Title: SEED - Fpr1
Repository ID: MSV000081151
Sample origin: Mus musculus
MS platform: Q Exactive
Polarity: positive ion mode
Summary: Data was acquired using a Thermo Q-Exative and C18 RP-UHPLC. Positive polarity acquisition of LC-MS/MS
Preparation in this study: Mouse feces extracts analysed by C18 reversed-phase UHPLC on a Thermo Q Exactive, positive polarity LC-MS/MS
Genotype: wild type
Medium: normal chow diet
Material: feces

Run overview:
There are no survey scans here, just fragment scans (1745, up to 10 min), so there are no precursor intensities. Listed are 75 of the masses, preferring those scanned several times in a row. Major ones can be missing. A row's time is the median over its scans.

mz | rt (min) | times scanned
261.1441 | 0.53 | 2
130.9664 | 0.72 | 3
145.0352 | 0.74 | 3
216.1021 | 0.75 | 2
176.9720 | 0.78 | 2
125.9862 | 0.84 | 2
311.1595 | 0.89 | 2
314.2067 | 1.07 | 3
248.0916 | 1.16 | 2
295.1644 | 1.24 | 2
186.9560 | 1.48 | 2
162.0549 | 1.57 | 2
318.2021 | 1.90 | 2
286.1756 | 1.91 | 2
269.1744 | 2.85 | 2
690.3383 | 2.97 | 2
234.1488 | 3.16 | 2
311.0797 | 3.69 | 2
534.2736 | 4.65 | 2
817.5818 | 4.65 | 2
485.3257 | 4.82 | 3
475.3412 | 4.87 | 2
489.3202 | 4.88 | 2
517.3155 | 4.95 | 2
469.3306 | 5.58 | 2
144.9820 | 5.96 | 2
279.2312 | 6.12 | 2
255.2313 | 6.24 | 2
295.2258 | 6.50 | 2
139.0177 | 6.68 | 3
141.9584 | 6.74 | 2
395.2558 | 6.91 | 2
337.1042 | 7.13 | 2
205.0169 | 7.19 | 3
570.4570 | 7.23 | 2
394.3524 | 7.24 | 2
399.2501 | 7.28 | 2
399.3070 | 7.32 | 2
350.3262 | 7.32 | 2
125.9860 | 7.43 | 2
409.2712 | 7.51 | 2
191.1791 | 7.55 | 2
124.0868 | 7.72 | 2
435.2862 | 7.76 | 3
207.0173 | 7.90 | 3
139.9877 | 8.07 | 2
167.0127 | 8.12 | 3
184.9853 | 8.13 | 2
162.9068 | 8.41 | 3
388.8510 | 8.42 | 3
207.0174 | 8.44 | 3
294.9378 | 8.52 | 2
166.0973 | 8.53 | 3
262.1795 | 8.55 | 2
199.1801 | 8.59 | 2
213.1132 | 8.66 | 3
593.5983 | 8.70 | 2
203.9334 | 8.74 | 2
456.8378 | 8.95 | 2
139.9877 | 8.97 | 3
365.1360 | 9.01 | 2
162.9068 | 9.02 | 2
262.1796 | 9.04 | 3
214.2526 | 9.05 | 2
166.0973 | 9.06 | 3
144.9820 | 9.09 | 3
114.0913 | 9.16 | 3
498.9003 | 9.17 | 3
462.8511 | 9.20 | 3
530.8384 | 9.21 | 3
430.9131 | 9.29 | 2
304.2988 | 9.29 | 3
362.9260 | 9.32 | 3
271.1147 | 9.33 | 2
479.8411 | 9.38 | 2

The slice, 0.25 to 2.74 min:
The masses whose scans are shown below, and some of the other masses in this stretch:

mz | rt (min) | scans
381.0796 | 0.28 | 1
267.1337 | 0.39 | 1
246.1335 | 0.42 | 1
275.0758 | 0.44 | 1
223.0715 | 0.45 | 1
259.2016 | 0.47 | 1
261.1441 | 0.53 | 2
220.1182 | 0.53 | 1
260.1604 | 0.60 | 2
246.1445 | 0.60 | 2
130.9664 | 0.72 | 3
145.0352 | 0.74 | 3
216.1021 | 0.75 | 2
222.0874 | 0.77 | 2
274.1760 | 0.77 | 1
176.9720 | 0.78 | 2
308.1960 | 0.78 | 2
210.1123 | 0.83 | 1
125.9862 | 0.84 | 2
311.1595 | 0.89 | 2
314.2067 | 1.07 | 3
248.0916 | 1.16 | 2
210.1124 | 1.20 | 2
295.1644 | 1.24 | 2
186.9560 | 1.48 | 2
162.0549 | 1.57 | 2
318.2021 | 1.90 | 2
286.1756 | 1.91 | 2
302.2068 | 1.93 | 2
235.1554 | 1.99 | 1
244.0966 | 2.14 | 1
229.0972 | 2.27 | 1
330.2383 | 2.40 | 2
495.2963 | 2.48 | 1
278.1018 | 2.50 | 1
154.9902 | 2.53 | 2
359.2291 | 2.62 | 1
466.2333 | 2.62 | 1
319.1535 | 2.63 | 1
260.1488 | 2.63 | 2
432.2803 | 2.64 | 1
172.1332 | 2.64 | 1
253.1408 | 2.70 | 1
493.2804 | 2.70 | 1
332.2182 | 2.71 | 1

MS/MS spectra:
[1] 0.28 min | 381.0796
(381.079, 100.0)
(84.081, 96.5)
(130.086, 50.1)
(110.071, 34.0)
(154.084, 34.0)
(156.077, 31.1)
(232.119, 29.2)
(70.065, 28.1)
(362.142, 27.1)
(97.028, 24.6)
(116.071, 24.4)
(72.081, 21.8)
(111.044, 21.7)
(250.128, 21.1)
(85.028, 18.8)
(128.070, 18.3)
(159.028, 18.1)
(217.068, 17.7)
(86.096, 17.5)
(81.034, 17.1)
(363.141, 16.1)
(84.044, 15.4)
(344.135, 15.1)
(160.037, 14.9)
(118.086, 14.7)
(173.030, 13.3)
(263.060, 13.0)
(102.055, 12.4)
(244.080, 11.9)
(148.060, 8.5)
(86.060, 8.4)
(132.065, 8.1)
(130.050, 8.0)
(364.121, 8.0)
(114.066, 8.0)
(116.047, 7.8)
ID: Small ions: 132.065 C5H10NO3+, 130.050 C5H8NO3+, 118.086 C5H12NO2+, 116.071 C5H10NO2+, 114.066 C4H8N3O+, 110.071 C5H8N3+, 102.055 C4H8NO2+, 86.096 C5H12N+, 86.060 C4H8NO+, 85.028 C4H5O2+, 84.081 C5H10N+, 84.044 C4H6NO+, 81.034 C5H5O+, 72.081 C4H10N+, 70.065 C4H8N+. Commonly read as 110.071 (histidine immonium), 86.096 (leucine or isoleucine immonium), 84.081 (lysine or pipecolate immonium), though other structures fit.

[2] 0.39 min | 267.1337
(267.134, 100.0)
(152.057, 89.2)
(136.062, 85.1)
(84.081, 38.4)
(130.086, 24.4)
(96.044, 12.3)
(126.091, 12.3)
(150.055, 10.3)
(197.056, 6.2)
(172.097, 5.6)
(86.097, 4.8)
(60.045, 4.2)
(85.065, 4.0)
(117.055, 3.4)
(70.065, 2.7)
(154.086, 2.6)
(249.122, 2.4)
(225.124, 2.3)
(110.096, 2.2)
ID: Composition C13H19N2O4+; not identified further. This scan alone may not settle the call.

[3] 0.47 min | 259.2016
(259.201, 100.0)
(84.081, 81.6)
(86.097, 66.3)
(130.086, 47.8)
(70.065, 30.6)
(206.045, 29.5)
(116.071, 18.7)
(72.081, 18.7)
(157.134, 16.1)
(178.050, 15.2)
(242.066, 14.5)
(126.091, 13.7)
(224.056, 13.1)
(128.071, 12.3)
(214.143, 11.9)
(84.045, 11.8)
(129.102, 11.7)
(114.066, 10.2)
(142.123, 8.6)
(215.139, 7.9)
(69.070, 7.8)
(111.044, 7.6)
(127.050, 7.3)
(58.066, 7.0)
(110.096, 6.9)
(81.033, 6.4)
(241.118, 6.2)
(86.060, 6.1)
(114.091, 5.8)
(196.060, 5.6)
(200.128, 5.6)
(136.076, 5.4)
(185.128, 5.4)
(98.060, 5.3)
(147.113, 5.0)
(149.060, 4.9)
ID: Ion formula probably C13H27N2O3+. This spectrum alone may not be enough to confirm it.
Annotated peaks: m/z 259.201 precursor; m/z 215.139 C10H19N2O3+; m/z 214.143 C11H20NO3+; m/z 200.128 C10H18NO3+; m/z 185.128 C9H17N2O2+; m/z 157.134 C8H17N2O+; m/z 147.113 C6H15N2O2+; m/z 142.123 C8H16NO+; m/z 136.076 C8H10NO+; m/z 130.086 C6H12NO2+; m/z 129.102 C6H13N2O+; m/z 128.071 C6H10NO2+; m/z 127.050 C5H7N2O2+; m/z 126.091 C7H12NO+; m/z 116.071 C5H10NO2+; m/z 114.091 C6H12NO+; m/z 111.044 C6H7O2+; m/z 110.096 C7H12N+; m/z 98.060 C5H8NO+; m/z 86.097 C5H12N+; m/z 86.060 C4H8NO+; m/z 84.081 C5H10N+; m/z 84.045 C4H6NO+; m/z 81.033 C5H5O+; m/z 72.081 C4H10N+; m/z 70.065 C4H8N+; m/z 69.070 C5H9+; m/z 58.066 C3H8N+

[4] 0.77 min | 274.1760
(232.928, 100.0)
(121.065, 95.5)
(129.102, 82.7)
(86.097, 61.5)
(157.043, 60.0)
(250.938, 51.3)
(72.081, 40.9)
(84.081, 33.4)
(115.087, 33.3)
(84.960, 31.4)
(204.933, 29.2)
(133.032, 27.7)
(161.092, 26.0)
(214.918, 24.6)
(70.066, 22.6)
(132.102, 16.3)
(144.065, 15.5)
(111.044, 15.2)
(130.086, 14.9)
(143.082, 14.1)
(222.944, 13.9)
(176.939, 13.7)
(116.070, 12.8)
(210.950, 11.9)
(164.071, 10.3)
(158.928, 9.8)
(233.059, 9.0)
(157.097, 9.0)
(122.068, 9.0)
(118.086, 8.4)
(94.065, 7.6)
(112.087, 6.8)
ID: Ion C12H24N3O4+, likely [M+H]+ of C12H23N3O4; structure open. This scan alone may not settle the call.
Possible structures for C12H23N3O4 [M+H]+ (probability): Val-Gly-Val, CC(C)C(N)C(=O)NCC(=O)NC(C(=O)O)C(C)C, p=0.31; Gly-Val-Val, CC(C)C(NC(=O)C(NC(=O)CN)C(C)C)C(=O)O, p=0.03; not listed, p=0.66
Annotated peaks: m/z 164.071 C9H10NO2+; m/z 161.092 C6H13N2O3+; m/z 157.097 C7H13N2O2+; m/z 144.065 C6H10NO3+; m/z 143.082 C6H11N2O2+; m/z 132.102 C6H14NO2+; m/z 130.086 C6H12NO2+; m/z 129.102 C6H13N2O+; m/z 121.065 C8H9O+; m/z 118.086 C5H12NO2+; m/z 116.070 C5H10NO2+; m/z 115.087 C5H11N2O+; m/z 112.087 C5H10N3+; m/z 111.044 C6H7O2+; m/z 94.065 C6H8N+; m/z 86.097 C5H12N+; m/z 84.081 C5H10N+; m/z 72.081 C4H10N+; m/z 70.066 C4H8N+

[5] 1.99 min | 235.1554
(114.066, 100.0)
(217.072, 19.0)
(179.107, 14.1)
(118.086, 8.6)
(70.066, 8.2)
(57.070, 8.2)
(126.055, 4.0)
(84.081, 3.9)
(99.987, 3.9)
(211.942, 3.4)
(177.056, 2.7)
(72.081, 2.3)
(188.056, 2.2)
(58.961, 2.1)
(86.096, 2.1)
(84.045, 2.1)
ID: Candidate ion formulas, none certain: C12H19N4O+ 0.09. Small ions: 70.066 C4H8N+, 57.070 C4H9+.

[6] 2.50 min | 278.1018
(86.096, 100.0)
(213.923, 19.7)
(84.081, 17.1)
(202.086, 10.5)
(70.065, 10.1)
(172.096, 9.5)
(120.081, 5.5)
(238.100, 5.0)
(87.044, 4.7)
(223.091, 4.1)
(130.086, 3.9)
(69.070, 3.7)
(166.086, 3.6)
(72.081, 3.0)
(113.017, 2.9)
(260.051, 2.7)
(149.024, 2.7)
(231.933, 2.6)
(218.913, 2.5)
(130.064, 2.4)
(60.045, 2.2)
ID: Ion formula probably C14H16NO5+.

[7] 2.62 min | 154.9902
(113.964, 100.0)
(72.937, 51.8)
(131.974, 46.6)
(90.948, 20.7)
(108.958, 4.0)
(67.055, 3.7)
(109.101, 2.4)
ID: Likely inorganic or metal-containing ion.

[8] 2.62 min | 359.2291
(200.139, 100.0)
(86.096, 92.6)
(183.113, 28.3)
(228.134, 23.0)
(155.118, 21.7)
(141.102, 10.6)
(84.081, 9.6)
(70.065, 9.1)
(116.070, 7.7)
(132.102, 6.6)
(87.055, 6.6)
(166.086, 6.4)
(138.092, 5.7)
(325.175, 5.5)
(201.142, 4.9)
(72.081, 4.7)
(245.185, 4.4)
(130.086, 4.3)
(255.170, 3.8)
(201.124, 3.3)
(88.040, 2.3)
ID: [M+H]+ of C16H30N4O5; a weak lead is Asn-Leu-Ile, CCC(C)C(NC(=O)C(CC(C)C)NC(=O)C(N)CC(N)=O)C(=O)O or something close to it. Likely class: Polypeptides.
Annotated peaks: m/z 245.185 C12H25N2O3+; m/z 228.134 C10H18N3O3+; m/z 200.139 C9H18N3O2+; m/z 183.113 C9H15N2O2+; m/z 166.086 C9H12NO2+; m/z 155.118 C8H15N2O+; m/z 141.102 C7H13N2O+; m/z 138.092 C8H12NO+; m/z 132.102 C6H14NO2+; m/z 130.086 C6H12NO2+; m/z 116.070 C5H10NO2+; m/z 87.055 C3H7N2O+; m/z 86.096 C5H12N+; m/z 84.081 C5H10N+; m/z 72.081 C4H10N+; m/z 70.065 C4H8N+

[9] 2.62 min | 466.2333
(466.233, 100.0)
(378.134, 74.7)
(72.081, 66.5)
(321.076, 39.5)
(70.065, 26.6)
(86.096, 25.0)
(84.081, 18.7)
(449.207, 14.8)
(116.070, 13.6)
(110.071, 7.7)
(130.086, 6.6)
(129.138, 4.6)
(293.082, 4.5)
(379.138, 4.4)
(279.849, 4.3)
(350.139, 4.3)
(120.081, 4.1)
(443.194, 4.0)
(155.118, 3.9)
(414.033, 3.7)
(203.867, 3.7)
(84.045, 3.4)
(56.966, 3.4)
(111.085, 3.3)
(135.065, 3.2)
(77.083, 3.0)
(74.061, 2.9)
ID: Candidate ion formulas, none certain: C26H32N3O5+ 0.84; C21H37N3NaO5S+ 0.08. If C26H32N3O5+: assigned ions: 449.207 C26H29N2O5+, 378.134 C22H20NO5+, 350.139 C21H20NO4+, 321.076 C19H13O5+, 293.082 C18H13O4+, 155.118 C8H15N2O+, 135.065 C5H11O4+, 130.086 C6H12NO2+, 129.138 C7H17N2+, 120.081 C8H10N+, 116.070 C5H10NO2+, 110.071 C5H8N3+, 86.096 C5H12N+, 84.081 C5H10N+, 84.045 C4H6NO+, 72.081 C4H10N+, 70.065 C4H8N+. Precursor loses NH3 to 449.207.

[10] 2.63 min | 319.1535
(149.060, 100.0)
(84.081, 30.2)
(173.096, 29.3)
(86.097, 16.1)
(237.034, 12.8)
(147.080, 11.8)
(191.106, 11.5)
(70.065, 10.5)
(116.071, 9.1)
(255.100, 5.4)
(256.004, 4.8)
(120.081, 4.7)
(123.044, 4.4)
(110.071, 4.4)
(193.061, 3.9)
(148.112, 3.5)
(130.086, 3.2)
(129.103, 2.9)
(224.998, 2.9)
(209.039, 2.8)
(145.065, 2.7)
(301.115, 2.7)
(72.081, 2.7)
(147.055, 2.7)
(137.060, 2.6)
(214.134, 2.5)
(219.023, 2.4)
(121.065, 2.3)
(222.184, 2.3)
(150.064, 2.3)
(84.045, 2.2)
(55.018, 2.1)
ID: Precursor loses C6H10O4 to 173.096. Small ions: 116.071 C5H10NO2+, 86.097 C5H12N+, 84.081 C5H10N+, 70.065 C4H8N+. Commonly read as 86.097 (leucine or isoleucine immonium), 84.081 (lysine or pipecolate immonium), though other structures fit.

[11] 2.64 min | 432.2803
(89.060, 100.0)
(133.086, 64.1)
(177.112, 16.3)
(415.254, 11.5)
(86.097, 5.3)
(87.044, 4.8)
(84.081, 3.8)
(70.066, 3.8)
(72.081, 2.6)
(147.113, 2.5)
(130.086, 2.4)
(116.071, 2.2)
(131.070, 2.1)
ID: Likely Nonaethylene glycol, OCCOCCOCCOCCOCCOCCOCCOCCOCCO (C18H38O10, [M+NH4]+). Likely class: Organooxygen compounds.
Possible structures for C18H38O10 [M+NH4]+ (probability): Nonaethylene glycol, OCCOCCOCCOCCOCCOCCOCCOCCOCCO, p=0.87; not listed, p=0.13
Annotated peaks: m/z 415.254 C18H39O10+; m/z 177.112 C8H17O4+ (piece *CCOCCOCCOCCO); m/z 133.086 C6H13O3+ (piece *CCOCCOCCO); m/z 89.060 C4H9O2+ (piece *CCOCCO); m/z 87.044 C4H7O2+

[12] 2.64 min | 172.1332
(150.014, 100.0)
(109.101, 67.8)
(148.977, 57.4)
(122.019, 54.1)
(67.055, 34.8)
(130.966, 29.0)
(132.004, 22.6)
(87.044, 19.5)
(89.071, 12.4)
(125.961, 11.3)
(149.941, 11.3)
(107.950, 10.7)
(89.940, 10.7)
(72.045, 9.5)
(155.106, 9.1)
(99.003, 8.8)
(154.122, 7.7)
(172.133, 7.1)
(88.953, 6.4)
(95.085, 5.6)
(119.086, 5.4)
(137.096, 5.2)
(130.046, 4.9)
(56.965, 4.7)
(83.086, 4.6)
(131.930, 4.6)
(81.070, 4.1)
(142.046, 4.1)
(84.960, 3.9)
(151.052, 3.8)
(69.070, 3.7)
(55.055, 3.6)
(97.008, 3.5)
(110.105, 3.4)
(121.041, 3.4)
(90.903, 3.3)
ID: Ion C9H18NO2+, likely [M+NH4]+ of C9H14O2; structure open. Much of the strong signal is not assigned to this ion.

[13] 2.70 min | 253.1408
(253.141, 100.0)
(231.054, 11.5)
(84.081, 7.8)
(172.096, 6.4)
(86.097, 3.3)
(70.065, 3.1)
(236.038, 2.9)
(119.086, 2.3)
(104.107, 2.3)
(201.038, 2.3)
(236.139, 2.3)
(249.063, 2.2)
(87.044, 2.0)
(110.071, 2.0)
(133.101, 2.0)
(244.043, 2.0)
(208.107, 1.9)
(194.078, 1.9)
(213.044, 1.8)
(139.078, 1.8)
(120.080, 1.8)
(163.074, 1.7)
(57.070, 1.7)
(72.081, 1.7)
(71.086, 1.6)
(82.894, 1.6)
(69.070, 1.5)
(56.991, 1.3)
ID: Small ions: 120.080 C8H10N+, 104.107 C5H14NO+, 87.044 C4H7O2+, 86.097 C5H12N+, 84.081 C5H10N+, 72.081 C4H10N+, 71.086 C5H11+, 70.065 C4H8N+, 69.070 C5H9+, 57.070 C4H9+. Commonly read as 120.080 (phenylalanine immonium), 104.107 (choline), 86.097 (leucine or isoleucine immonium), though other structures fit.

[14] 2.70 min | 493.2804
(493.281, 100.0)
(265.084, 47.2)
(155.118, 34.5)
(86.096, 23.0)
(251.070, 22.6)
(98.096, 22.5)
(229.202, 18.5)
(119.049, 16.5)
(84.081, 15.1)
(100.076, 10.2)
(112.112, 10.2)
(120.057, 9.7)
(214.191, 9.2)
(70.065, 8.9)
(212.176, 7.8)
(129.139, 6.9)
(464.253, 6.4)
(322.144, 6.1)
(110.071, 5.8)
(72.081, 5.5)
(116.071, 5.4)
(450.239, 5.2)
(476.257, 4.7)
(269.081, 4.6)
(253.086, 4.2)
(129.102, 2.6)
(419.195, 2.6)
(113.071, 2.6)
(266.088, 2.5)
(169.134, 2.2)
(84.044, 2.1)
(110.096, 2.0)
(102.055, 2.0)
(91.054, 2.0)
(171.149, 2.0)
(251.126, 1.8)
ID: [M+H]+ of C28H36N4O4; a weak lead is O=C1C2c3cc(ccc3OC2c2ccc(O)cc2)C2CC(O)=NCCCN1CCCCNCCCN2 or something close to it.
Possible structures for C28H36N4O4 [M+H]+ (probability): O=C1C2c3cc(ccc3OC2c2ccc(O)cc2)C2CC(O)=NCCCN1CCCCNCCCN2, p=0.35; O=C1CC2NCCCNCCCCN(CCCN1)C(=O)C=Cc1ccc(O)c(c1)Oc1ccc2cc1, p=0.12; O=C1CC2NCCCNCCCCN(CCCN1)C(=O)C1c3c(cccc32)OC1c1ccc(O)cc1, p=0.11; O=C1CC2NCCCCNCCCN(CCCN1)C(=O)C1c3cc2ccc3OC1c1ccc(O)cc1, p=0.06; not listed, p=0.36
Annotated peaks: m/z 493.281 precursor; m/z 476.257 C28H34N3O4+; m/z 464.253 C27H34N3O4+; m/z 450.239 C26H32N3O4+; m/z 419.195 C25H27N2O4+; m/z 322.144 C20H20NO3+; m/z 265.084 C15H11N3O2+•; m/z 253.086 C16H13O3+; m/z 251.070 C16H11O3+; m/z 229.202 C11H25N4O+; m/z 214.191 C11H24N3O+; m/z 212.176 C11H22N3O+; m/z 171.149 C9H19N2O+; m/z 169.134 C9H17N2O+; m/z 155.118 C8H15N2O+; m/z 129.139 C7H17N2+; m/z 129.102 C6H13N2O+; m/z 120.057 C8H8O+•; m/z 119.049 C8H7O+; m/z 116.071 C5H10NO2+; m/z 113.071 C5H9N2O+; m/z 112.112 C7H14N+; m/z 110.096 C7H12N+; m/z 110.071 C5H8N3+; m/z 102.055 C4H8NO2+; m/z 100.076 C5H10NO+; m/z 98.096 C6H12N+; m/z 91.054 C7H7+; m/z 86.096 C5H12N+; m/z 84.081 C5H10N+; m/z 84.044 C4H6NO+; m/z 72.081 C4H10N+; m/z 70.065 C4H8N+

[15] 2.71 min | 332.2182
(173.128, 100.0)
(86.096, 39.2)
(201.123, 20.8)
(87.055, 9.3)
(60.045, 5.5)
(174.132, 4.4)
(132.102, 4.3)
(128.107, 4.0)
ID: Ion C15H30N3O5+, likely [M+H]+ of C15H29N3O5; structure open.
Possible structures for C15H29N3O5 [M+H]+ (probability): Ser-Ile-Ile, CCC(C)C(NC(=O)C(NC(=O)C(N)CO)C(C)CC)C(=O)O, p=0.16; Ser-Ile-Leu, CCC(C)C(NC(=O)C(N)CO)C(=O)NC(CC(C)C)C(=O)O, p=0.10; Ser-Leu-Leu, CC(C)CC(NC(=O)C(CC(C)C)NC(=O)C(N)CO)C(=O)O, p=0.04; Ser-Leu-Ile, CCC(C)C(NC(=O)C(CC(C)C)NC(=O)C(N)CO)C(=O)O, p=0.04; not listed, p=0.66
Annotated peaks: m/z 201.123 C9H17N2O3+; m/z 173.128 C8H17N2O2+; m/z 132.102 C6H14NO2+; m/z 87.055 C3H7N2O+; m/z 86.096 C5H12N+; m/z 60.045 C2H6NO+

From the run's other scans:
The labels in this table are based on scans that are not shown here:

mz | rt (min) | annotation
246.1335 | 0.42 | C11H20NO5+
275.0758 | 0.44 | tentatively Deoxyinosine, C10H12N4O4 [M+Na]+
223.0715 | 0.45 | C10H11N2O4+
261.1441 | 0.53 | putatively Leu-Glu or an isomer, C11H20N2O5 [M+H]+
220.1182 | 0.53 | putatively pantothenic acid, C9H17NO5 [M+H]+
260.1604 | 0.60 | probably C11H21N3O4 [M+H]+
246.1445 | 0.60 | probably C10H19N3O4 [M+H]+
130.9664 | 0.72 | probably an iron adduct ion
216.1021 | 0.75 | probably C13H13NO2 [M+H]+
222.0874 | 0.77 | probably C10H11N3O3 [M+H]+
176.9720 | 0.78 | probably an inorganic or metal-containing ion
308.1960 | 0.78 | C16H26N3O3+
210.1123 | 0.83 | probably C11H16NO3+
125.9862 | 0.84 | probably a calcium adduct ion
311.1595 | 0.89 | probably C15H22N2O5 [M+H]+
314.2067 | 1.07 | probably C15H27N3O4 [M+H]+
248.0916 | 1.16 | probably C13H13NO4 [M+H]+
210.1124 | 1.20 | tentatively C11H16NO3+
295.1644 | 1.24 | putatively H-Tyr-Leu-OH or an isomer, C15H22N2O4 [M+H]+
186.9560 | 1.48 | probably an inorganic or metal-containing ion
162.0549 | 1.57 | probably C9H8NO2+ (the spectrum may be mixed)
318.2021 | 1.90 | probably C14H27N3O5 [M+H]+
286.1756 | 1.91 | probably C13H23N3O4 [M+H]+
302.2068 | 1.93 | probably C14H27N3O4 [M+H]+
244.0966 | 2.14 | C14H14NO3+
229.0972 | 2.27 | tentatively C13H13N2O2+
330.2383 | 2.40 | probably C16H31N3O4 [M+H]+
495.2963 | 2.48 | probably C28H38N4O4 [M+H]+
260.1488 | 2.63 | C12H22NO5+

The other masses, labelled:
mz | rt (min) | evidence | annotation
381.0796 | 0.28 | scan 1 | not assigned
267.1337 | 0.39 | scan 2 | probably C13H19N2O4+
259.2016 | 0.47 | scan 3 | tentatively C13H27N2O3+
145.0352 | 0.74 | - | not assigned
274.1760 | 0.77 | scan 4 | probably C12H23N3O4 [M+H]+
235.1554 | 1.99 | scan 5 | not assigned
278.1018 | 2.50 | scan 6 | tentatively C14H16NO5+
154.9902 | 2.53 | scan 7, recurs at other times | probably an inorganic or metal-containing ion (perhaps background, or a peak's tail)
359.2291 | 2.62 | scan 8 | tentatively Asn-Leu-Ile or an isomer, C16H30N4O5 [M+H]+
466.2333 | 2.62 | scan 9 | not assigned
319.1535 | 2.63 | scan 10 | not assigned
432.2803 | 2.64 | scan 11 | likely Nonaethylene glycol, C18H38O10 [M+NH4]+, usually a lab contaminant
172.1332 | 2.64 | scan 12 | probably C9H14O2 [M+NH4]+ (the spectrum may be mixed)
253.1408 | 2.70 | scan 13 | not assigned
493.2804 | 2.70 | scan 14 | tentatively O=C1C2c3cc(ccc3OC2c2ccc(O)cc2)C2CC(O)=NCCCN1CCCCNCCCN2 or an isomer, C28H36N4O4 [M+H]+
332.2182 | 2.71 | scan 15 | probably C15H29N3O5 [M+H]+